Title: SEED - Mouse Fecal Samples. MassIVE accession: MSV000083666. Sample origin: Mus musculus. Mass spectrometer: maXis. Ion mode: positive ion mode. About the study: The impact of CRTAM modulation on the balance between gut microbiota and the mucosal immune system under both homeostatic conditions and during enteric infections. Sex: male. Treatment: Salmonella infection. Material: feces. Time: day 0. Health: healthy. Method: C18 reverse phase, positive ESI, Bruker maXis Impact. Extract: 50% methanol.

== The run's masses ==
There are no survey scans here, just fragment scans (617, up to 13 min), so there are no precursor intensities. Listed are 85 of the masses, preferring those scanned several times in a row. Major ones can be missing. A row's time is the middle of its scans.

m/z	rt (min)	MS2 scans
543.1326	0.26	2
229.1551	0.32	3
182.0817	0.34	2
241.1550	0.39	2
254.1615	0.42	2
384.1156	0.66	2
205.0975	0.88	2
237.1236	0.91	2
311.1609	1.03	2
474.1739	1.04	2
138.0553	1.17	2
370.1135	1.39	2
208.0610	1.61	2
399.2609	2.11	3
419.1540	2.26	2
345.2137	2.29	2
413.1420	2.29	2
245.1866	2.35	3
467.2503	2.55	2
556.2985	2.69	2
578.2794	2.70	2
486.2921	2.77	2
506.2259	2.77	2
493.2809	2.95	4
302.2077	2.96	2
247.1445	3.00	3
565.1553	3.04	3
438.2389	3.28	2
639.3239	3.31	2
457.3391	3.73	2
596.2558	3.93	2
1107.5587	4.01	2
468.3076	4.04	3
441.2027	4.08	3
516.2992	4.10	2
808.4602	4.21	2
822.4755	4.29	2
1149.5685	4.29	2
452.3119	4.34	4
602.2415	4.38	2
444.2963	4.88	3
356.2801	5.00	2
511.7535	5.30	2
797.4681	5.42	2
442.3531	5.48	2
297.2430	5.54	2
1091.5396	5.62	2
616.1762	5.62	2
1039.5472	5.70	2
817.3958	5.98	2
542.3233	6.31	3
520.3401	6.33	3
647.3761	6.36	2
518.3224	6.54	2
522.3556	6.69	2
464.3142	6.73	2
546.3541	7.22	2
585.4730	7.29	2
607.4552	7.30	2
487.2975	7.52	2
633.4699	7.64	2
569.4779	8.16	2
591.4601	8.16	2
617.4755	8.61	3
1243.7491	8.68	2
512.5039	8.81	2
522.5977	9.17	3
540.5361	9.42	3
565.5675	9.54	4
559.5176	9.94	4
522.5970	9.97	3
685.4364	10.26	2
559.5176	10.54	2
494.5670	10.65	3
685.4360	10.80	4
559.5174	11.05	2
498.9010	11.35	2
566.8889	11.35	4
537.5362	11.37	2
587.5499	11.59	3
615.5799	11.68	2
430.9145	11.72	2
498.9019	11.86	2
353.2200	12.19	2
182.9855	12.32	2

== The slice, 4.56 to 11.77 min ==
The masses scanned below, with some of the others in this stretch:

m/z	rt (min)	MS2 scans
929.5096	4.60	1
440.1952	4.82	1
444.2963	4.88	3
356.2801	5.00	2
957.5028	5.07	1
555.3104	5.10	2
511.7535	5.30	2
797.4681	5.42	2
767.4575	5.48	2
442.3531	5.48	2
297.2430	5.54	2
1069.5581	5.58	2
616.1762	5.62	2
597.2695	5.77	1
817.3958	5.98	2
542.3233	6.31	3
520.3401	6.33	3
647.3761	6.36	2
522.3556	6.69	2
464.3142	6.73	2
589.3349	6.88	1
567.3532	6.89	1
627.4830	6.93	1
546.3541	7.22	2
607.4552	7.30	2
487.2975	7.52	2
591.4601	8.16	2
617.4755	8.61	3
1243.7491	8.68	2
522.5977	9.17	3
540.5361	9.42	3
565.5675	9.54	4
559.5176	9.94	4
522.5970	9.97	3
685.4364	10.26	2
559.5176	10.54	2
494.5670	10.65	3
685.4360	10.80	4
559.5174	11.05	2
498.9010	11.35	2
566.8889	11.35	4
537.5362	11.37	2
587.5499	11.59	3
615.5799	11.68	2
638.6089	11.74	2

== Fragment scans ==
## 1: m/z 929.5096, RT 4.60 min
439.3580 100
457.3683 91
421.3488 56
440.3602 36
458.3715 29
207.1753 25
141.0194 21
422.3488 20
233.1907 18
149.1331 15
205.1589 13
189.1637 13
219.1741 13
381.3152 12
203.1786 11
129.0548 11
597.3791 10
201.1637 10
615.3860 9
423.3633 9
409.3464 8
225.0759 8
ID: Likely formula C47H76O18 ([M+H]+, ion C47H77O18+). Class: Prenol lipids.
Candidates for C47H76O18 [M+H]+, with the chance of each: CC1OC(OC2C(OC3C(OC4CCC5(C)C(CCC6(C)C5CC=C5C7CC(C)(CO)CC(O)C7(C)CCC56C)C4(C)CO)OC(C(=O)O)C(O)C3O)OCC(O)C2O)C(O)C(O)C1O, p=28% | CC1OC(OC2C(OC3C(OC4CCC5(C)C(CCC6(C)C5CC=C5C7CC(C)(C)C(O)C(O)C7(C)CCC56C)C4(C)CO)OC(C(=O)O)C(O)C3O)OCC(O)C2O)C(O)C(O)C1O, p=3% | other, p=69%
Assigned peaks: 597.3791 = C36H53O7+ | 457.3683 = C30H49O3+ | 439.3580 = C30H47O2+ | 423.3633 = C30H47O+ | 421.3488 = C30H45O+ | 409.3464 = C29H45O+ | 381.3152 = C27H41O+ | 233.1907 = C16H25O+ | 225.0759 = C11H13O5+ | 219.1741 = C15H23O+ | 207.1753 = C14H23O+ | 205.1589 = C14H21O+ | 201.1637 = C15H21+ | 189.1637 = C14H21+ | 149.1331 = C11H17+ | 141.0194 = C6H5O4+ | 129.0548 = C6H9O3+

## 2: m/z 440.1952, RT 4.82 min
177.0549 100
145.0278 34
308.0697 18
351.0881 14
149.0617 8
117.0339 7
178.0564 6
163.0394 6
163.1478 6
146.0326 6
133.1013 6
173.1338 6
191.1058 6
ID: Low-mass fragments fit 173.1338 C13H17+, 133.1013 C10H13+.

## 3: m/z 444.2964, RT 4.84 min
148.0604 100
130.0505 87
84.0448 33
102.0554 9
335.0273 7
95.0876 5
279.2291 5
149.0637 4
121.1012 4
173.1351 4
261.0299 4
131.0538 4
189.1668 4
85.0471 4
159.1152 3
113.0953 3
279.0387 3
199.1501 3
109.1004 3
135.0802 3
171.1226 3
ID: Tentatively 2-(17-carboxyheptadecanoylamino)pentanedioic acid, O=C(O)CCCCCCCCCCCCCCCCC(=O)NC(CCC(=O)O)C(=O)O or a related isomer (C23H41NO7, [M+H]+). Class: Carboxylic acids and derivatives.
Candidates for C23H41NO7 [M+H]+, with the chance of each: 2-(17-carboxyheptadecanoylamino)pentanedioic acid, O=C(O)CCCCCCCCCCCCCCCCC(=O)NC(CCC(=O)O)C(=O)O, p=17% | O=C(O)CCC(NC(=O)CCCCCCCC1OC1CCCCCCCCO)C(=O)O (in silico), p=5% | CCCCCCC(O)CC1OC1CCCCCCCC(=O)NC(CCC(=O)O)C(=O)O (in silico), p=4% | other, p=74%
Assigned peaks: 148.0604 = C5H10NO4+ | 130.0505 = C5H8NO3+ | 121.1012 = C9H13+ | 102.0554 = C4H8NO2+ | 84.0448 = C4H6NO+

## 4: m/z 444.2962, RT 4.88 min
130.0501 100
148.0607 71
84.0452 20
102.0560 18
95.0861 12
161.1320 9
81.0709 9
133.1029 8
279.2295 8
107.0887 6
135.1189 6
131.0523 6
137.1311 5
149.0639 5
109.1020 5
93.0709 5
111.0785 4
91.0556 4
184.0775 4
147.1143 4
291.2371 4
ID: Tentatively 2-(17-carboxyheptadecanoylamino)pentanedioic acid, O=C(O)CCCCCCCCCCCCCCCCC(=O)NC(CCC(=O)O)C(=O)O or a related isomer (C23H41NO7, [M+H]+). Class: Carboxylic acids and derivatives.
Candidates for C23H41NO7 [M+H]+, with the chance of each: 2-(17-carboxyheptadecanoylamino)pentanedioic acid, O=C(O)CCCCCCCCCCCCCCCCC(=O)NC(CCC(=O)O)C(=O)O, p=17% | O=C(O)CCC(NC(=O)CCCCCCCC1OC1CCCCCCCCO)C(=O)O (in silico), p=5% | CCCCCCC(O)CC1OC1CCCCCCCC(=O)NC(CCC(=O)O)C(=O)O (in silico), p=4% | other, p=74%
Assigned peaks: 148.0607 = C5H10NO4+ | 130.0501 = C5H8NO3+ | 109.1020 = C8H13+ | 102.0560 = C4H8NO2+ | 95.0861 = C7H11+ | 93.0709 = C7H9+ | 84.0452 = C4H6NO+ | 81.0709 = C6H9+

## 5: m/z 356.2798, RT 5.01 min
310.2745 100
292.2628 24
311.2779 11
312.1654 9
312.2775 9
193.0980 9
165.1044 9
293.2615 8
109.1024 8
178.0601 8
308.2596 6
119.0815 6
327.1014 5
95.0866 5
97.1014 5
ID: Likely formula C20H37NO4 ([M+H]+, ion C20H38NO4+). A better scan would help confirm this.
Candidates for C20H37NO4 [M+H]+, with the chance of each: NC(CCCCCCCCC=CCCCCCCCC(=O)O)C(=O)O (in silico), p=13% | 18-(carboxymethylamino)octadec-9-enoic acid, O=C(O)CCCCCCCC=CCCCCCCCCNCC(=O)O, p=10% | other, p=77%
Assigned peaks: 310.2745 = C19H36NO2+ | 308.2596 = C19H34NO2+ | 109.1024 = C8H13+ | 97.1014 = C7H13+ | 95.0866 = C7H11+

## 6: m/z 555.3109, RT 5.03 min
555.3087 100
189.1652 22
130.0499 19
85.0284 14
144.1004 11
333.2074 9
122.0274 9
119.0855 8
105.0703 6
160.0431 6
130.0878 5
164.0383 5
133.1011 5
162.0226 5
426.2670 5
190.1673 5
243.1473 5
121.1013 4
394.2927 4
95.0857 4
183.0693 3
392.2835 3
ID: Low-mass fragments fit 133.1011 C10H13+, 130.0499 C5H8NO3+, 121.1013 C9H13+, 119.0855 C9H11+, 105.0703 C8H9+, 95.0857 C7H11+, 85.0284 C4H5O2+. Formula candidates: C28H47N2O7S+, score 0.13.

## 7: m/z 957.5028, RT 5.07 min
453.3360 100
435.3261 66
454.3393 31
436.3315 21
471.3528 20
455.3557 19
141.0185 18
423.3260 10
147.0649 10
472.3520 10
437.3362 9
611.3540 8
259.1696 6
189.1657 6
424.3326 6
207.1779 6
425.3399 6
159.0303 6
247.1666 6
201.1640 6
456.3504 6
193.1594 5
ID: Ion formula probably C48H77O19+.
Assigned peaks: 455.3557 = C30H47O3+ | 453.3360 = C30H45O3+ | 435.3261 = C30H43O2+ | 423.3260 = C29H43O2+ | 259.1696 = C17H23O2+ | 201.1640 = C15H21+ | 193.1594 = C13H21O+ | 159.0303 = C6H7O5+ | 147.0649 = C6H11O4+ | 141.0185 = C6H5O4+

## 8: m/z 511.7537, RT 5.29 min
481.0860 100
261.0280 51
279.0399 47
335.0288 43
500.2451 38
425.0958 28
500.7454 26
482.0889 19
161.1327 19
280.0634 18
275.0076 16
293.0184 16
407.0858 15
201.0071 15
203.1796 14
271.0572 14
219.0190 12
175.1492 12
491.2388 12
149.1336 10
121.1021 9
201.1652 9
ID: Low-mass fragments fit 161.1327 C12H17+, 149.1336 C11H17+, 121.1021 C9H13+.

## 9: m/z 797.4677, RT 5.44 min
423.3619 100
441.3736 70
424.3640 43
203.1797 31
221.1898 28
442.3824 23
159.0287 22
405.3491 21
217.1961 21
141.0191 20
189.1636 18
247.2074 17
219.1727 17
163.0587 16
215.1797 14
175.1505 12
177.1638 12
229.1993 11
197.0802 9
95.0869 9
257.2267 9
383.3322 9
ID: Tentatively Soyasaponin III, CC1(C)CC(O)C2(C)CCC3(C)C(=CCC4C5(C)CCC(OC6OC(C(=O)O)C(O)C(O)C6OC6OC(CO)C(O)C(O)C6O)C(C)(CO)C5CCC43C)C2C1 or a related isomer (C42H68O14, [M+H]+). Class: Prenol lipids.
Assigned peaks: 442.3824 = C30H50O2+• | 441.3736 = C30H49O2+ | 423.3619 = C30H47O+ | 383.3322 = C27H43O+ | 257.2267 = C19H29+ | 247.2074 = C17H27O+ | 221.1898 = C15H25O+ | 217.1961 = C16H25+ | 215.1797 = C16H23+ | 203.1797 = C15H23+ | 189.1636 = C14H21+ | 177.1638 = C13H21+ | 159.0287 = C6H7O5+ | 141.0191 = C6H5O4+ | 95.0869 = C7H11+

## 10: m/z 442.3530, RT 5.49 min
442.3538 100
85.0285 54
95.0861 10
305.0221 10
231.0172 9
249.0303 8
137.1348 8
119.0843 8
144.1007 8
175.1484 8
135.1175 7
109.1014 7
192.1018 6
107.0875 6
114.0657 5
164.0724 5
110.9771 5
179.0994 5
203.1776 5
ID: Ion formula probably C25H48NO5+. Class: Fatty Acyls.
Assigned peaks: 442.3538 = C25H48NO5+ precursor | 192.1018 = C11H14NO2+ | 175.1484 = C13H19+ | 135.1175 = C10H15+ | 109.1014 = C8H13+ | 95.0861 = C7H11+ | 85.0285 = C4H5O2+

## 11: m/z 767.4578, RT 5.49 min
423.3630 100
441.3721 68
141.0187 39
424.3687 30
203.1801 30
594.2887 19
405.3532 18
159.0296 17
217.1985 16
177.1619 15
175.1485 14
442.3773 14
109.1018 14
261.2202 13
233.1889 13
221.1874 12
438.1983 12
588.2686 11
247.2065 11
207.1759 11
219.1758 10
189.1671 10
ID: Likely Soyasaponin IV, CC1(C)CC(O)C2(C)CCC3(C)C(=CCC4C5(C)CCC(OC6OC(C(=O)O)C(O)C(O)C6OC6OCC(O)C(O)C6O)C(C)(CO)C5CCC43C)C2C1 or a close isomer (C41H66O13, [M+H]+).
Candidates for C41H66O13 [M+H]+, with the chance of each: Soyasaponin IV, CC1(C)CC(O)C2(C)CCC3(C)C(=CCC4C5(C)CCC(OC6OC(C(=O)O)C(O)C(O)C6OC6OCC(O)C(O)C6O)C(C)(CO)C5CCC43C)C2C1, p=30% | CC1(C)CC(O)C2(C)CCC3(C)C(=CCC4C5(C)CCC(OC6OC(C(=O)O)C(O)C(O)C6OC6OC(CO)C(O)C6O)C(C)(CO)C5CCC43C)C2C1, p=5% | other, p=65%
Assigned peaks: 441.3721 = C30H49O2+ | 423.3630 = C30H47O+ | 405.3532 = C30H45+ | 247.2065 = C17H27O+ | 219.1758 = C15H23O+ | 207.1759 = C14H23O+ | 203.1801 = C15H23+ | 175.1485 = C13H19+ | 159.0296 = C6H7O5+ | 141.0187 = C6H5O4+ | 109.1018 = C8H13+

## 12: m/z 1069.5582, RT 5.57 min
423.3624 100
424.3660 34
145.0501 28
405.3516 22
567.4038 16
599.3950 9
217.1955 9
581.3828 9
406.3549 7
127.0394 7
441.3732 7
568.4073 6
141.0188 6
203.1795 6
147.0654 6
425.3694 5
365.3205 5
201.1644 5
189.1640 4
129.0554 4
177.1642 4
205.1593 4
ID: Likely Soyasaponin bg, CC1=C(O)C(=O)CC(OC2CC(C)(C)CC3C4=CCC5C6(C)CCC(OC7OC(C(=O)O)C(O)C(O)C7OC7OC(CO)C(O)C(O)C7OC7OC(C)C(O)C(O)C7O)C(C)(CO)C6CCC5(C)C4(C)CCC23C)O1 or a close isomer (C54H84O21, [M+H]+).
Assigned peaks: 599.3950 = C36H55O7+ | 441.3732 = C30H49O2+ | 423.3624 = C30H47O+ | 405.3516 = C30H45+ | 365.3205 = C27H41+ | 217.1955 = C16H25+ | 203.1795 = C15H23+ | 201.1644 = C15H21+ | 189.1640 = C14H21+ | 147.0654 = C6H11O4+ | 145.0501 = C6H9O4+ | 141.0188 = C6H5O4+ | 129.0554 = C6H9O3+ | 127.0394 = C6H7O3+

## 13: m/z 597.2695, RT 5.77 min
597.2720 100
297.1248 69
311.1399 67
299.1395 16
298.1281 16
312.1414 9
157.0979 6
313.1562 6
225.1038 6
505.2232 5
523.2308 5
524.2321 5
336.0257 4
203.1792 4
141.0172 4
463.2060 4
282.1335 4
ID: Likely formula C34H36N4O6 ([M+H]+, ion C34H37N4O6+). Class: Tetrapyrroles and derivatives.
Candidates for C34H36N4O6 [M+H]+, with the chance of each: C=CC1=C(C)C(C=c2[nH]c(=Cc3[nH]c(C=C4NC(=O)C(C)=C4C=C)c(C)c3CCC(=O)O)c(CCC(=O)OC)c2C)=NC1=O (in silico), p=5% | C=CC1=C(C)C(C=c2[nH]c(=Cc3[nH]c(C=C4NC(=O)C(C)=C4C=C)c(C)c3CCC(=O)OC)c(CCC(=O)O)c2C)=NC1=O (in silico), p=5% | other, p=90%
Assigned peaks: 597.2720 = C34H37N4O6+ precursor | 505.2232 = C31H29N4O3+ | 313.1562 = C18H21N2O3+ | 311.1399 = C18H19N2O3+ | 299.1395 = C17H19N2O3+ | 297.1248 = C17H17N2O3+ | 225.1038 = C14H13N2O+ | 203.1792 = C15H23+ | 157.0979 = C7H13N2O2+

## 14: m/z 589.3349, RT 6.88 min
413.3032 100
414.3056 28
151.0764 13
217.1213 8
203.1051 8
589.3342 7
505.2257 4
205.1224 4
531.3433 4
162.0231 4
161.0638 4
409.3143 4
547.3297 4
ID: Ion formula probably C31H50NaO9+.
Assigned peaks: 589.3342 = C31H50NaO9+ precursor | 413.3032 = C25H42NaO3+ | 217.1213 = C12H18NaO2+ | 203.1051 = C11H16NaO2+ | 151.0764 = C9H11O2+

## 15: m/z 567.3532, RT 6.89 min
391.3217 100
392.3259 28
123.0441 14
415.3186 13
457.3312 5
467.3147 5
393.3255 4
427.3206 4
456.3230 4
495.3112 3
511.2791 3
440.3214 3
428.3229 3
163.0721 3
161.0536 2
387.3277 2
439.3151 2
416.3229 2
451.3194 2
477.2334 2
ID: Ion formula probably C31H51O9+.
Assigned peaks: 457.3312 = C29H45O4+ | 391.3217 = C25H43O3+ | 123.0441 = C7H7O2+

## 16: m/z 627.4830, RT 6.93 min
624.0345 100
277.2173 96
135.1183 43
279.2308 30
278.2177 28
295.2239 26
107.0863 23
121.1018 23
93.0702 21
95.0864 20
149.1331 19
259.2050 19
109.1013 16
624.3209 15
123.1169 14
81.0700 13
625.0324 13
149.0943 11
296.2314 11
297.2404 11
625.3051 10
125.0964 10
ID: Low-mass fragments fit 149.1331 C11H17+, 123.1169 C9H15+, 121.1018 C9H13+, 109.1013 C8H13+, 107.0863 C8H11+, 95.0864 C7H11+, 93.0702 C7H9+, 81.0700 C6H9+.

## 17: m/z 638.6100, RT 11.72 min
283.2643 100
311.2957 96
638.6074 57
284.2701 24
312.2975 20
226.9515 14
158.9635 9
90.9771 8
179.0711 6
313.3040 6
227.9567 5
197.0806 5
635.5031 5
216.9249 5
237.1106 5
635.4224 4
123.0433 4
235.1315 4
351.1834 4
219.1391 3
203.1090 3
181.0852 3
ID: Formula candidates: C40H80NO4+, score 0.70. If C40H80NO4+: peaks explained: 311.2957 C20H39O2+, 283.2643 C18H35O2+.

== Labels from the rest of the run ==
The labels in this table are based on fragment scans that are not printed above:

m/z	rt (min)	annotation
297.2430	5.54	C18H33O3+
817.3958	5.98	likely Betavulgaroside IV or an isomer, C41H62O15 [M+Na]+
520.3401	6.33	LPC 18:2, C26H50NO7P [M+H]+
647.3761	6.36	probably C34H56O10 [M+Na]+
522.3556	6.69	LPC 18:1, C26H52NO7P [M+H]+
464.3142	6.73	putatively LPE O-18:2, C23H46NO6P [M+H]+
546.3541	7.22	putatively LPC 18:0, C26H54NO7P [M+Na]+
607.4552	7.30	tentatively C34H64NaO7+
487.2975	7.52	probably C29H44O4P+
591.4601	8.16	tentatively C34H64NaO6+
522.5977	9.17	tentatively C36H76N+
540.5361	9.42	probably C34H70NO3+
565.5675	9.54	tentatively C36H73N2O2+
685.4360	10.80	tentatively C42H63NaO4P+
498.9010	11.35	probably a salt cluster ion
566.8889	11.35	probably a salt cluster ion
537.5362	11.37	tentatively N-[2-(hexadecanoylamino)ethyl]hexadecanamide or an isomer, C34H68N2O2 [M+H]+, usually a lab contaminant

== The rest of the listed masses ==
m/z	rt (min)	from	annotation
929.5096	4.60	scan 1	probably C47H76O18 [M+H]+
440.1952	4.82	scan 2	unknown
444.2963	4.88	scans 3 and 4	tentatively 2-(17-carboxyheptadecanoylamino)pentanedioic acid or an isomer, C23H41NO7 [M+H]+
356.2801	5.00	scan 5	probably C20H37NO4 [M+H]+
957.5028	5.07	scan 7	tentatively C48H77O19+
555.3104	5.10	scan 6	unknown
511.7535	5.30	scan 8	unknown
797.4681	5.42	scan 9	tentatively Soyasaponin III or an isomer, C42H68O14 [M+H]+
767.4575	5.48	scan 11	likely Soyasaponin IV or an isomer, C41H66O13 [M+H]+
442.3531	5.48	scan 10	tentatively C25H48NO5+
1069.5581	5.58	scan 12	likely Soyasaponin bg or an isomer, C54H84O21 [M+H]+
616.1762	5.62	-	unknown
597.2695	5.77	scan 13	probably C34H36N4O6 [M+H]+
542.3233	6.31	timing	probably [M+Na]+ of the molecule that gives 520.3401 (LPC 18:2)
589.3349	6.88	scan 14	tentatively C31H50NaO9+
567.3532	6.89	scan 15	tentatively C31H51O9+
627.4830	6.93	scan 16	unknown
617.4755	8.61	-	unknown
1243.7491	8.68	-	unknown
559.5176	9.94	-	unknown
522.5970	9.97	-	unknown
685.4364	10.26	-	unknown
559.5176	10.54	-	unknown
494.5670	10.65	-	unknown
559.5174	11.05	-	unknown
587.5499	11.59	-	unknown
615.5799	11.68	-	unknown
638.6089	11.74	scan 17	unknown

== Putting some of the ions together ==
- At 6.33 min, 2 masses probably come from one molecule, LPC 18:2 (C26H50NO7P): 520.3401 [M+H]+ and 542.3233 [M+Na]+.